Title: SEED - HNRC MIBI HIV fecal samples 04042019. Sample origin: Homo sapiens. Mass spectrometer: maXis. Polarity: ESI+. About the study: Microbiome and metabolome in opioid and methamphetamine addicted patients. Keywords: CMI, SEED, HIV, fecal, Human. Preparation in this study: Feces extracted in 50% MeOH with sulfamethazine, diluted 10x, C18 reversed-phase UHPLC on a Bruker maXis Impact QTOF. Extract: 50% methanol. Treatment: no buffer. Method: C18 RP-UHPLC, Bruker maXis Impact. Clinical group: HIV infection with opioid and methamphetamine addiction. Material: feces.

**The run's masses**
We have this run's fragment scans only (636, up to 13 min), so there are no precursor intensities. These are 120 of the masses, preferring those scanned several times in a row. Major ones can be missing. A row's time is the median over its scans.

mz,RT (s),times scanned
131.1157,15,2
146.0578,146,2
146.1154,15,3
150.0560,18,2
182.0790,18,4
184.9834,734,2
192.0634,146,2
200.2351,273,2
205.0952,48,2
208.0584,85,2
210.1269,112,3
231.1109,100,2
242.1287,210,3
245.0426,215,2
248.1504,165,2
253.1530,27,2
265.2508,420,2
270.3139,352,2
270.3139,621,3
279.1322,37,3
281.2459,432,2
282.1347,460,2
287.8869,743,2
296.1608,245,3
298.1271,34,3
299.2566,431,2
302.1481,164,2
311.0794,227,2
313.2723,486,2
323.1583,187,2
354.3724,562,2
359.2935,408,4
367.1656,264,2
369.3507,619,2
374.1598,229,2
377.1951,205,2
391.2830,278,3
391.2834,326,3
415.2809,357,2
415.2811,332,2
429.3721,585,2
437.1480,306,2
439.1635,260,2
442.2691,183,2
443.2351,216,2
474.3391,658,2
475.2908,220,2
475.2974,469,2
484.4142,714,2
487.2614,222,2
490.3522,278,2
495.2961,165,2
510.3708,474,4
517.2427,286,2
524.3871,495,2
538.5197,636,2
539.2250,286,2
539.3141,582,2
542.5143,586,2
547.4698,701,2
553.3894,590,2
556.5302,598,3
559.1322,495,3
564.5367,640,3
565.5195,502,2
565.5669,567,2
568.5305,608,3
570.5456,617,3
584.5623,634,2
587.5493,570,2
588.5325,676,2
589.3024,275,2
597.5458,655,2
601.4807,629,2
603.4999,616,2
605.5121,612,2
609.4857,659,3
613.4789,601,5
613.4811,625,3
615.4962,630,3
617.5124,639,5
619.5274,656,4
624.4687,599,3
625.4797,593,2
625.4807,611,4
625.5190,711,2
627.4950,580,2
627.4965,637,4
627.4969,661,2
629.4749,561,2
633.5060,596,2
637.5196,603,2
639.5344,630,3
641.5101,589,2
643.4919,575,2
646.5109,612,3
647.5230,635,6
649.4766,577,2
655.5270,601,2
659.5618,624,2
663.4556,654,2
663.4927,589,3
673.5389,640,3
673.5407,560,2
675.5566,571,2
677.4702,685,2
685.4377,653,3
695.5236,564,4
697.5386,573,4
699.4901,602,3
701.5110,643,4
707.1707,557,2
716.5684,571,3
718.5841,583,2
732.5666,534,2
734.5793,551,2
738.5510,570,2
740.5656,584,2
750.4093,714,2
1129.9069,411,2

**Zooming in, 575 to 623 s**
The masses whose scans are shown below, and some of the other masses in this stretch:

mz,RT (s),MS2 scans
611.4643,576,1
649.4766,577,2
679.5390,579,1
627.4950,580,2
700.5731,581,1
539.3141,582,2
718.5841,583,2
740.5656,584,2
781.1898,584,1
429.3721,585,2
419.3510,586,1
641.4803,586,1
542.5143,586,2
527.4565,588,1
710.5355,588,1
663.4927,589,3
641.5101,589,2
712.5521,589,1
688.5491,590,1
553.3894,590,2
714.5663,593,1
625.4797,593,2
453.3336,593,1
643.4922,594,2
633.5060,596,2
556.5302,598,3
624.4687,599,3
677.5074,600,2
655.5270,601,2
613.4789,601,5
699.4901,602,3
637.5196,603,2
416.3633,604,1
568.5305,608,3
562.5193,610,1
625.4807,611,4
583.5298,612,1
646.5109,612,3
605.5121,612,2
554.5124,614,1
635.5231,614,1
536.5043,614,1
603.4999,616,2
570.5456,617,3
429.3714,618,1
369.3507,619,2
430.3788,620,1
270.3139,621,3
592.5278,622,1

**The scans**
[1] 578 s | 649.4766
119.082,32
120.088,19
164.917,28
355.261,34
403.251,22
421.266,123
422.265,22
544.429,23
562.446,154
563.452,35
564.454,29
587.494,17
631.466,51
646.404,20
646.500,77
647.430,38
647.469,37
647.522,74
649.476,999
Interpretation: Likely formula C35H66N2O7 ([M+Na]+, ion C35H66N2NaO7+). Class: Carboxylic acids and derivatives. A better scan would help confirm this.
Structure candidates for C35H66N2O7 [M+Na]+, most likely first:
- CCCCCCCCCCCCCCC(=O)OC(CCCCCCC)CCCCCCC(=O)NCC(=O)NC(CO)C(=O)O: 0.08
- CC(C)CCCCCCCCCCCC(=O)OC(CCCCCCCCCC(C)C)CC(=O)NCC(=O)NC(CO)C(=O)O (in silico): 0.06
- NAGlySer 14:0/16:0, CCCCCCCCCCCCCC(=O)OC(CCCCCCCC)CCCCCCC(=O)NCC(=O)NC(CO)C(=O)O: 0.06
- CC(C)CCCCCCCCCCC(=O)OC(CCCCCCCCCCC(C)C)CC(=O)NCC(=O)NC(CO)C(=O)O (in silico): 0.04
- none of these: 0.76
Peak formulas, by exact mass:
- 355.261 C24H35O2+
- 403.251 C21H36N2NaO4+
- 421.266 C21H38N2NaO5+
- 562.446 C34H60NO5+

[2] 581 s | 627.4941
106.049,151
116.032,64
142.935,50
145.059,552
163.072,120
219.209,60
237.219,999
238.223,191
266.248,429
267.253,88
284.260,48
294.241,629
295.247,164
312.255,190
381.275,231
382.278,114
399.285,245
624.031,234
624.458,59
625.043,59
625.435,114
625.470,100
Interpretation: Comes out with scan 1, and the two masses fit one molecule, C35H66N2O7, as [M+Na]+ there and [M+H]+ here. The ion is then C35H67N2O7+.
Structure candidates for C35H66N2O7 [M+H]+, most likely first:
- NAGlySer 14:0/16:0, CCCCCCCCCCCCCC(=O)OC(CCCCCCCC)CCCCCCC(=O)NCC(=O)NC(CO)C(=O)O: 0.16
- CCCCCCCCCCCCCC(=O)OC(CCCCCCCCCCCCC)CC(=O)NCC(=O)NC(CO)C(=O)O (in silico): 0.09
- CC(C)CCCCCCCCCCC(=O)OC(CCCCCCCCCCC(C)C)CC(=O)NCC(=O)NC(CO)C(=O)O (in silico): 0.06
- none of these: 0.69
Peak formulas, by exact mass:
- 106.049 C3H8NO3+
- 116.032 C4H6NO3+
- 145.059 C5H9N2O3+
- 219.209 C16H27+
- 237.219 C16H29O+
- 294.241 C18H32NO2+
- 399.285 C21H39N2O5+

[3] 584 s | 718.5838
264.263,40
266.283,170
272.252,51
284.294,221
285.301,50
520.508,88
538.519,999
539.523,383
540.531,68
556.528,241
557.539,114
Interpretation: The ion is C40H80NO9+.
Peak formulas, by exact mass:
- 264.263 C18H34N+
- 266.283 C18H36N+
- 284.294 C18H38NO+
- 540.531 C34H70NO3+
- 556.528 C34H70NO4+
- 557.539 C35H73O4+

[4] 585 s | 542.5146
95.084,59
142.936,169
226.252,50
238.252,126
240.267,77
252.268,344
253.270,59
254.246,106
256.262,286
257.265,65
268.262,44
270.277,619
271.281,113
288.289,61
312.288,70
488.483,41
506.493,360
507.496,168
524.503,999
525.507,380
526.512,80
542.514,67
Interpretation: The ion is C33H68NO4+. Class: Sphingolipids.
Peak formulas, by exact mass:
- 95.084 C7H11+
- 226.252 C15H32N+
- 238.252 C16H32N+
- 240.267 C16H34N+
- 252.268 C17H34N+
- 254.246 C16H32NO+
- 256.262 C16H34NO+
- 268.262 C17H34NO+
- 270.277 C17H36NO+
- 288.289 C17H38NO2+
- 312.288 C19H38NO2+
- 542.514 C33H68NO4+ precursor

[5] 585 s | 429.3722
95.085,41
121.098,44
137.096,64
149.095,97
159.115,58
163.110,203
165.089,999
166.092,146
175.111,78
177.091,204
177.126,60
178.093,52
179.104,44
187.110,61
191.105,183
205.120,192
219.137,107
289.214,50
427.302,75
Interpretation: Likely formula C29H48O2 ([M+H]+, ion C29H49O2+).
Peak formulas, by exact mass:
- 95.085 C7H11+
- 121.098 C9H13+
- 149.095 C10H13O+
- 159.115 C12H15+
- 163.110 C11H15O+
- 165.089 C10H13O2+
- 175.111 C12H15O+
- 177.126 C12H17O+
- 179.104 C11H15O2+
- 187.110 C13H15O+
- 191.105 C12H15O2+
- 205.120 C13H17O2+
- 219.137 C14H19O2+
- 289.214 C19H29O2+

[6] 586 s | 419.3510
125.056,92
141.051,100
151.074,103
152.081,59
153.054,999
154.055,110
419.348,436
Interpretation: Likely formula C27H46O3 ([M+H]+, ion C27H47O3+).
Structure candidates for C27H46O3 [M+H]+, most likely first:
- CCCCCCCCCCCCCCCCCCCCC1=CC(=O)C=C(OC)C1=O (in silico): 0.08
- COc1c(O)cc(O)cc1CCC(C)CCCC(C)CCCC(C)CCC=C(C)C: 0.04
- none of these: 0.88
Peak formulas, by exact mass:
- 151.074 C9H11O2+
- 153.054 C8H9O3+
- 419.348 C27H47O3+ precursor

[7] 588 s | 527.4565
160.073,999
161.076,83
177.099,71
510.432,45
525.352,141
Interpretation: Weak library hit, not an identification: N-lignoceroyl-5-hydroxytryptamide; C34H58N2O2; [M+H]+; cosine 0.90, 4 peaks. Formula candidates: C31H63N2O2S+ 0.11.

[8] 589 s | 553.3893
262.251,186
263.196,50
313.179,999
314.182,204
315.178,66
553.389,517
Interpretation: Ion formula probably C30H58NaO5S+.
Structure candidates for C30H58O5S [M+Na]+, most likely first:
- Didodecyl 3,3'-sulphinylbispropionate, CCCCCCCCCCCCOC(=O)CC[S+]([O-])CCC(=O)OCCCCCCCCCCCC: 0.37
- none of these: 0.63

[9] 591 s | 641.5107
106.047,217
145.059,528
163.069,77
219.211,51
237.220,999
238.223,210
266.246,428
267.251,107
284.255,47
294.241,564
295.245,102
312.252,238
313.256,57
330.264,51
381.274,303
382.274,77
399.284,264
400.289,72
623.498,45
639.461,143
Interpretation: Likely formula C36H68N2O7 ([M+H]+, ion C36H69N2O7+). A better scan would help confirm this.
Structure candidates for C36H68N2O7 [M+H]+, most likely first:
- Topostin D (D640), CCCCCCCCCCCCCC(CC(=O)NCC(=O)NC(CO)C(=O)O)OC(=O)CCCCCCCCCCCC(C)C: 0.15
- CC(C)CCCCCCCCCCCC(=O)OC(CCCCCCCCCCC(C)C)CC(=O)NCC(=O)NC(CO)C(=O)O: 0.14
- NAGlySer 15:0/16:0, CCCCCCCCCCCCCCC(=O)OC(CCCCCCCC)CCCCCCC(=O)NCC(=O)NC(CO)C(=O)O: 0.09
- none of these: 0.62
Peak formulas, by exact mass:
- 106.047 C3H8NO3+
- 145.059 C5H9N2O3+
- 163.069 C5H11N2O4+
- 237.220 C16H29O+
- 266.246 C17H32NO+
- 284.255 C17H34NO2+
- 294.241 C18H32NO2+
- 381.274 C21H37N2O4+
- 382.274 C18H40NO7+
- 399.284 C21H39N2O5+
- 623.498 C36H67N2O6+ (H2O lost)

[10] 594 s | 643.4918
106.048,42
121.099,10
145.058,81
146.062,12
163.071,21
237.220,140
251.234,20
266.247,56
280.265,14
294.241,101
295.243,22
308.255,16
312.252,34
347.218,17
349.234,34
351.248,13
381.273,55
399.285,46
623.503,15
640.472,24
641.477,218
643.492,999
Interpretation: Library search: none. No confident formula. Fragments with one fitting formula: 145.058 C5H9N2O3+, 106.048 C3H8NO3+.

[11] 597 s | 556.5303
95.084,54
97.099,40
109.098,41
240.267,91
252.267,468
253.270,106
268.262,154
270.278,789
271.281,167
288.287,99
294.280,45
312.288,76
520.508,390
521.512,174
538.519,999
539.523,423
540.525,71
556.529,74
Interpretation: The ion is C34H70NO4+. Class: Sphingolipids.
Peak formulas, by exact mass:
- 95.084 C7H11+
- 97.099 C7H13+
- 240.267 C16H34N+
- 252.267 C17H34N+
- 268.262 C17H34NO+
- 270.278 C17H36NO+
- 288.287 C17H38NO2+
- 312.288 C19H38NO2+
- 556.529 C34H70NO4+ precursor

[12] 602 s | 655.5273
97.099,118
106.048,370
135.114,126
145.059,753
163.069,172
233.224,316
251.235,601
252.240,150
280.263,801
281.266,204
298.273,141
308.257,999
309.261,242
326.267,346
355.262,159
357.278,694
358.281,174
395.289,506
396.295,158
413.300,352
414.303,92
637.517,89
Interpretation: Likely formula C37H70N2O7 ([M+H]+, ion C37H71N2O7+). A better scan would help confirm this.
Peak formulas, by exact mass:
- 97.099 C7H13+
- 106.048 C3H8NO3+
- 135.114 C10H15+
- 145.059 C5H9N2O3+
- 163.069 C5H11N2O4+
- 233.224 C17H29+
- 251.235 C17H31O+
- 298.273 C18H36NO2+
- 308.257 C19H34NO2+
- 326.267 C19H36NO3+
- 355.262 C24H35O2+
- 357.278 C24H37O2+
- 395.289 C22H39N2O4+
- 413.300 C22H41N2O5+

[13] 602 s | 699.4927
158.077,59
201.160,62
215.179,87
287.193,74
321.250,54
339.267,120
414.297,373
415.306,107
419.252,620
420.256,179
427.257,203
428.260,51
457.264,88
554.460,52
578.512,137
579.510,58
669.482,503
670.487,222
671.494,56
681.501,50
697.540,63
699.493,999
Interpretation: Elutes with scan 12, and together they fit one molecule, C37H70N2O7, as [M+H]+ there and [M+2Na-H]+ here. Without that clue: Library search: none. No confident formula. Mass differences fit CH2O to 669.482.

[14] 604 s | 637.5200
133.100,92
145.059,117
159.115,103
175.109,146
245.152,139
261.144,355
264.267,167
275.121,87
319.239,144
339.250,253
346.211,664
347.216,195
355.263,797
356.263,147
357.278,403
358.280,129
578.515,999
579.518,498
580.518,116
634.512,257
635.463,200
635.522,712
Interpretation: Ion formula probably C42H69O4+. A better scan would help confirm this.

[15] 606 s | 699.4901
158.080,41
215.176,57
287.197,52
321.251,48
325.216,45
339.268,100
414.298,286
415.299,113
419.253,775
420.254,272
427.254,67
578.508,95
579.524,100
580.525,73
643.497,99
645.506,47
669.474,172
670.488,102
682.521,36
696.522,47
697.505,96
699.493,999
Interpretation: Elutes with scan 12, and the two masses fit one molecule, C37H70N2O7, as [M+H]+ there and [M+2Na-H]+ here. From this scan alone: Ion formula probably C44H68NaO5+. Another ion of the same compound would help confirm this.
Peak formulas, by exact mass:
- 339.268 C24H35O+
- 427.254 C28H36NaO2+
- 669.474 C43H66NaO4+ (CH2O lost)
- 699.493 C44H68NaO5+ precursor

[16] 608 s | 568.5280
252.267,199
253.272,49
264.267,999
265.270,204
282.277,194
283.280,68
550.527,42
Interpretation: Likely formula C35H69NO4 ([M+H]+, ion C35H70NO4+).
Structure candidates for C35H69NO4 [M+H]+, most likely first:
- CCCCCCCCCCCCCC=CC(O)C(CO)NC(=O)CCCCCCCCCCCCCCCOC: 0.18
- none of these: 0.82
Peak formulas, by exact mass:
- 252.267 C17H34N+
- 264.267 C18H34N+
- 282.277 C18H36NO+

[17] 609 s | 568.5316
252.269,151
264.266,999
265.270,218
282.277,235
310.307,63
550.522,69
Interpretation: Tentatively the lipid Cer 35:1;O3 (C35H69NO4, [M+H]+). A better scan would help confirm this.
Peak formulas, by exact mass:
- 264.266 C18H34N+
- 282.277 C18H36NO+
- 310.307 C20H40NO+

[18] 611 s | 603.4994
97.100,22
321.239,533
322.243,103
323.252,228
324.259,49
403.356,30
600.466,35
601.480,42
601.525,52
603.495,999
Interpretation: Ion formula probably C36H68NaO5+. A better scan would help confirm this.
Structure candidates for C36H68O5 [M+Na]+, most likely first:
- [(Z,12R)-12-hydroxyoctadec-9-enoyl] 12-hydroxyoctadecanoate, CCCCCCC(O)CC=CCCCCCCCC(=O)OC(=O)CCCCCCCCCCC(O)CCCCCC: 0.11
- 12-(12-hydroxyoctadecanoyloxy)octadec-9-enoic acid, CCCCCCC(O)CCCCCCCCCCC(=O)OC(CC=CCCCCCCCC(=O)O)CCCCCC: 0.06
- none of these: 0.83
Peak formulas, by exact mass:
- 97.100 C7H13+
- 403.356 C27H47O2+
- 603.495 C36H68NaO5+ precursor

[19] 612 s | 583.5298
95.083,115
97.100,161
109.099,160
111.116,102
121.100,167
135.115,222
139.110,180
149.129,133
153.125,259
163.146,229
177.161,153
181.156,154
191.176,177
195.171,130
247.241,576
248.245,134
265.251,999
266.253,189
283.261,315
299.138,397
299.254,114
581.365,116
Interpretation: The ion is C36H71O5+.
Peak formulas, by exact mass:
- 95.083 C7H11+
- 97.100 C7H13+
- 109.099 C8H13+
- 111.116 C8H15+
- 121.100 C9H13+
- 135.115 C10H15+
- 139.110 C9H15O+
- 153.125 C10H17O+
- 163.146 C12H19+
- 177.161 C13H21+
- 181.156 C12H21O+
- 191.176 C14H23+
- 195.171 C13H23O+
- 247.241 C18H31+
- 265.251 C18H33O+
- 283.261 C18H35O2+
- 299.254 C18H35O3+

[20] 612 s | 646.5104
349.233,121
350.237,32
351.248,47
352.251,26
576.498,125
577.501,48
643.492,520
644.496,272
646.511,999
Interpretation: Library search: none. Formula candidates: C36H73NO6P+ 0.18.

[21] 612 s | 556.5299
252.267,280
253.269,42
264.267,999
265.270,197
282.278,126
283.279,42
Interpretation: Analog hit: Cer 34:1;O2 | [M+H]+ | delta +18.0106 | +H2O. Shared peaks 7, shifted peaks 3. That gives C34H70NO4+. Suggests water added: a hydrated form, or a less dehydrated ion of the same compound. The link is tentative.
Peak formulas, by exact mass:
- 252.267 C17H34N+
- 264.267 C18H34N+
- 282.278 C18H36NO+

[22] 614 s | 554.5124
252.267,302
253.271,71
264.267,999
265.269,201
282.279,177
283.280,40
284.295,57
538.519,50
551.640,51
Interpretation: Likely formula C34H67NO4 ([M+H]+, ion C34H68NO4+).
Peak formulas, by exact mass:
- 252.267 C17H34N+
- 264.267 C18H34N+
- 282.279 C18H36NO+

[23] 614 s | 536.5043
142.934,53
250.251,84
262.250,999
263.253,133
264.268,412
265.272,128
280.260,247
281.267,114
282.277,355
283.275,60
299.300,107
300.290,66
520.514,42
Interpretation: Comes out with scan 22, and the two masses fit one molecule, C34H67NO4, as [M+H]+ there and [M+H-H2O]+ here. From this scan alone: [M+H]+ of Cer 34:2;O2, C34H65NO3 (rule-based lipid annotation).
Peak formulas, by exact mass:
- 250.251 C17H32N+
- 262.250 C18H32N+
- 264.268 C18H34N+
- 280.260 C18H34NO+
- 282.277 C18H36NO+

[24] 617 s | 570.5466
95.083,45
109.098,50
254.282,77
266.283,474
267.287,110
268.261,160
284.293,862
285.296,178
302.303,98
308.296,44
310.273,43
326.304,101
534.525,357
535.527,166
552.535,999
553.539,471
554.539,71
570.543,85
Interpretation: The ion is C35H72NO4+.
Peak formulas, by exact mass:
- 95.083 C7H11+
- 254.282 C17H36N+
- 266.283 C18H36N+
- 268.261 C17H34NO+
- 284.293 C18H38NO+
- 302.303 C18H40NO2+
- 310.273 C19H36NO2+
- 326.304 C20H40NO2+
- 570.543 C35H72NO4+ precursor

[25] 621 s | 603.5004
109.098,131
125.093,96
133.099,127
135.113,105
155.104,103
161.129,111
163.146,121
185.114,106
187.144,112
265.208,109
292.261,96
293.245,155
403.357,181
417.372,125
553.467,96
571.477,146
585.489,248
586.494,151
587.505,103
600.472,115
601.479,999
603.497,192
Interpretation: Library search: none. No confident formula. Mass differences fit H2O to 585.489. Fragments with one fitting formula: 163.146 C12H19+.

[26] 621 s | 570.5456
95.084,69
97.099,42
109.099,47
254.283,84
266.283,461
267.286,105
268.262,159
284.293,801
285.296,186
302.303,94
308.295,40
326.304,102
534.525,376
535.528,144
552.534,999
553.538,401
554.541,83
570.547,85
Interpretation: The ion is C35H72NO4+.
Peak formulas, by exact mass:
- 95.084 C7H11+
- 97.099 C7H13+
- 109.099 C8H13+
- 254.283 C17H36N+
- 266.283 C18H36N+
- 268.262 C17H34NO+
- 284.293 C18H38NO+
- 302.303 C18H40NO2+
- 326.304 C20H40NO2+

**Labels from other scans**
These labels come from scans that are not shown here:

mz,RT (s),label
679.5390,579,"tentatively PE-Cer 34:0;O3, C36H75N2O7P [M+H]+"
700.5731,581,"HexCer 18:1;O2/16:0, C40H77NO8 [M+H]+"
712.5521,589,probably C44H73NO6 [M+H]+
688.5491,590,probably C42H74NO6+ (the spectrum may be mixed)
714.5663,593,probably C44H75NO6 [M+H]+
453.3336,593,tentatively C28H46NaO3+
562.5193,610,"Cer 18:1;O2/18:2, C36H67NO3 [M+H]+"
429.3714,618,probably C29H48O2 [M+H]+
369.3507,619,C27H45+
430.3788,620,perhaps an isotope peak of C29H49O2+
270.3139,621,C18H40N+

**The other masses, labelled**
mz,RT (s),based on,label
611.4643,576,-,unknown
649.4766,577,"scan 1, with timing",probably [M+Na]+ of the molecule that gives 627.4950 (C35H66N2O7)
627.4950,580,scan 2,probably C35H66N2O7 [M+H]+
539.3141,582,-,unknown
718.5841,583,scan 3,C40H80NO9+
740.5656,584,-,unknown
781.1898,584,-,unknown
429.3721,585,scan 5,probably C29H48O2 [M+H]+
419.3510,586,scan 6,probably C27H46O3 [M+H]+
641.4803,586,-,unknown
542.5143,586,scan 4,C33H68NO4+
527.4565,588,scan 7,unknown
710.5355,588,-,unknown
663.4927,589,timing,probably [M+Na]+ of the molecule that gives 641.5101 (C36H68N2O7)
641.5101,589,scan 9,probably C36H68N2O7 [M+H]+
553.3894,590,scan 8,tentatively C30H58NaO5S+
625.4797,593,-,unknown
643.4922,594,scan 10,unknown
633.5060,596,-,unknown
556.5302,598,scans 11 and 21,C34H70NO4+
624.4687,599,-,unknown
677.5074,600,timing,probably [M+Na]+ of the molecule that gives 655.5270 (C37H70N2O7)
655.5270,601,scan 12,probably C37H70N2O7 [M+H]+
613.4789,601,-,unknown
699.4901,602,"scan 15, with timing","tentatively C44H68NaO5+, though it may just be [M+2Na-H]+ of the molecule that gives 655.5270 (C37H70N2O7)"
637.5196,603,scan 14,tentatively C42H69O4+
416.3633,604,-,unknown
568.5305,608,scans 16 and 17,"tentatively Cer 35:1;O3, C35H69NO4 [M+H]+"
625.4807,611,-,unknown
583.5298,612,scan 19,C36H71O5+
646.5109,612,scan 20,unknown
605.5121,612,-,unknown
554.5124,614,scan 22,probably C34H67NO4 [M+H]+
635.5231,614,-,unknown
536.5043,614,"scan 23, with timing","Cer 34:2;O2, C34H65NO3 [M+H]+, though it may just be [M+H-H2O]+ of the molecule that gives 554.5124 (C34H67NO4)"
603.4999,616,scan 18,tentatively C36H68NaO5+
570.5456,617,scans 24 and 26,C35H72NO4+
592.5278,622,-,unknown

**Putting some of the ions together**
- At 580 s, 2 masses probably come from one molecule, C35H66N2O7: 627.4950 [M+H]+ and 649.4766 [M+Na]+.
- At 589 s, 2 masses probably come from one molecule, C36H68N2O7: 641.5101 [M+H]+ and 663.4927 [M+Na]+.
- At 601 s, 2 masses probably come from one molecule, C37H70N2O7: 655.5270 [M+H]+ and 677.5074 [M+Na]+.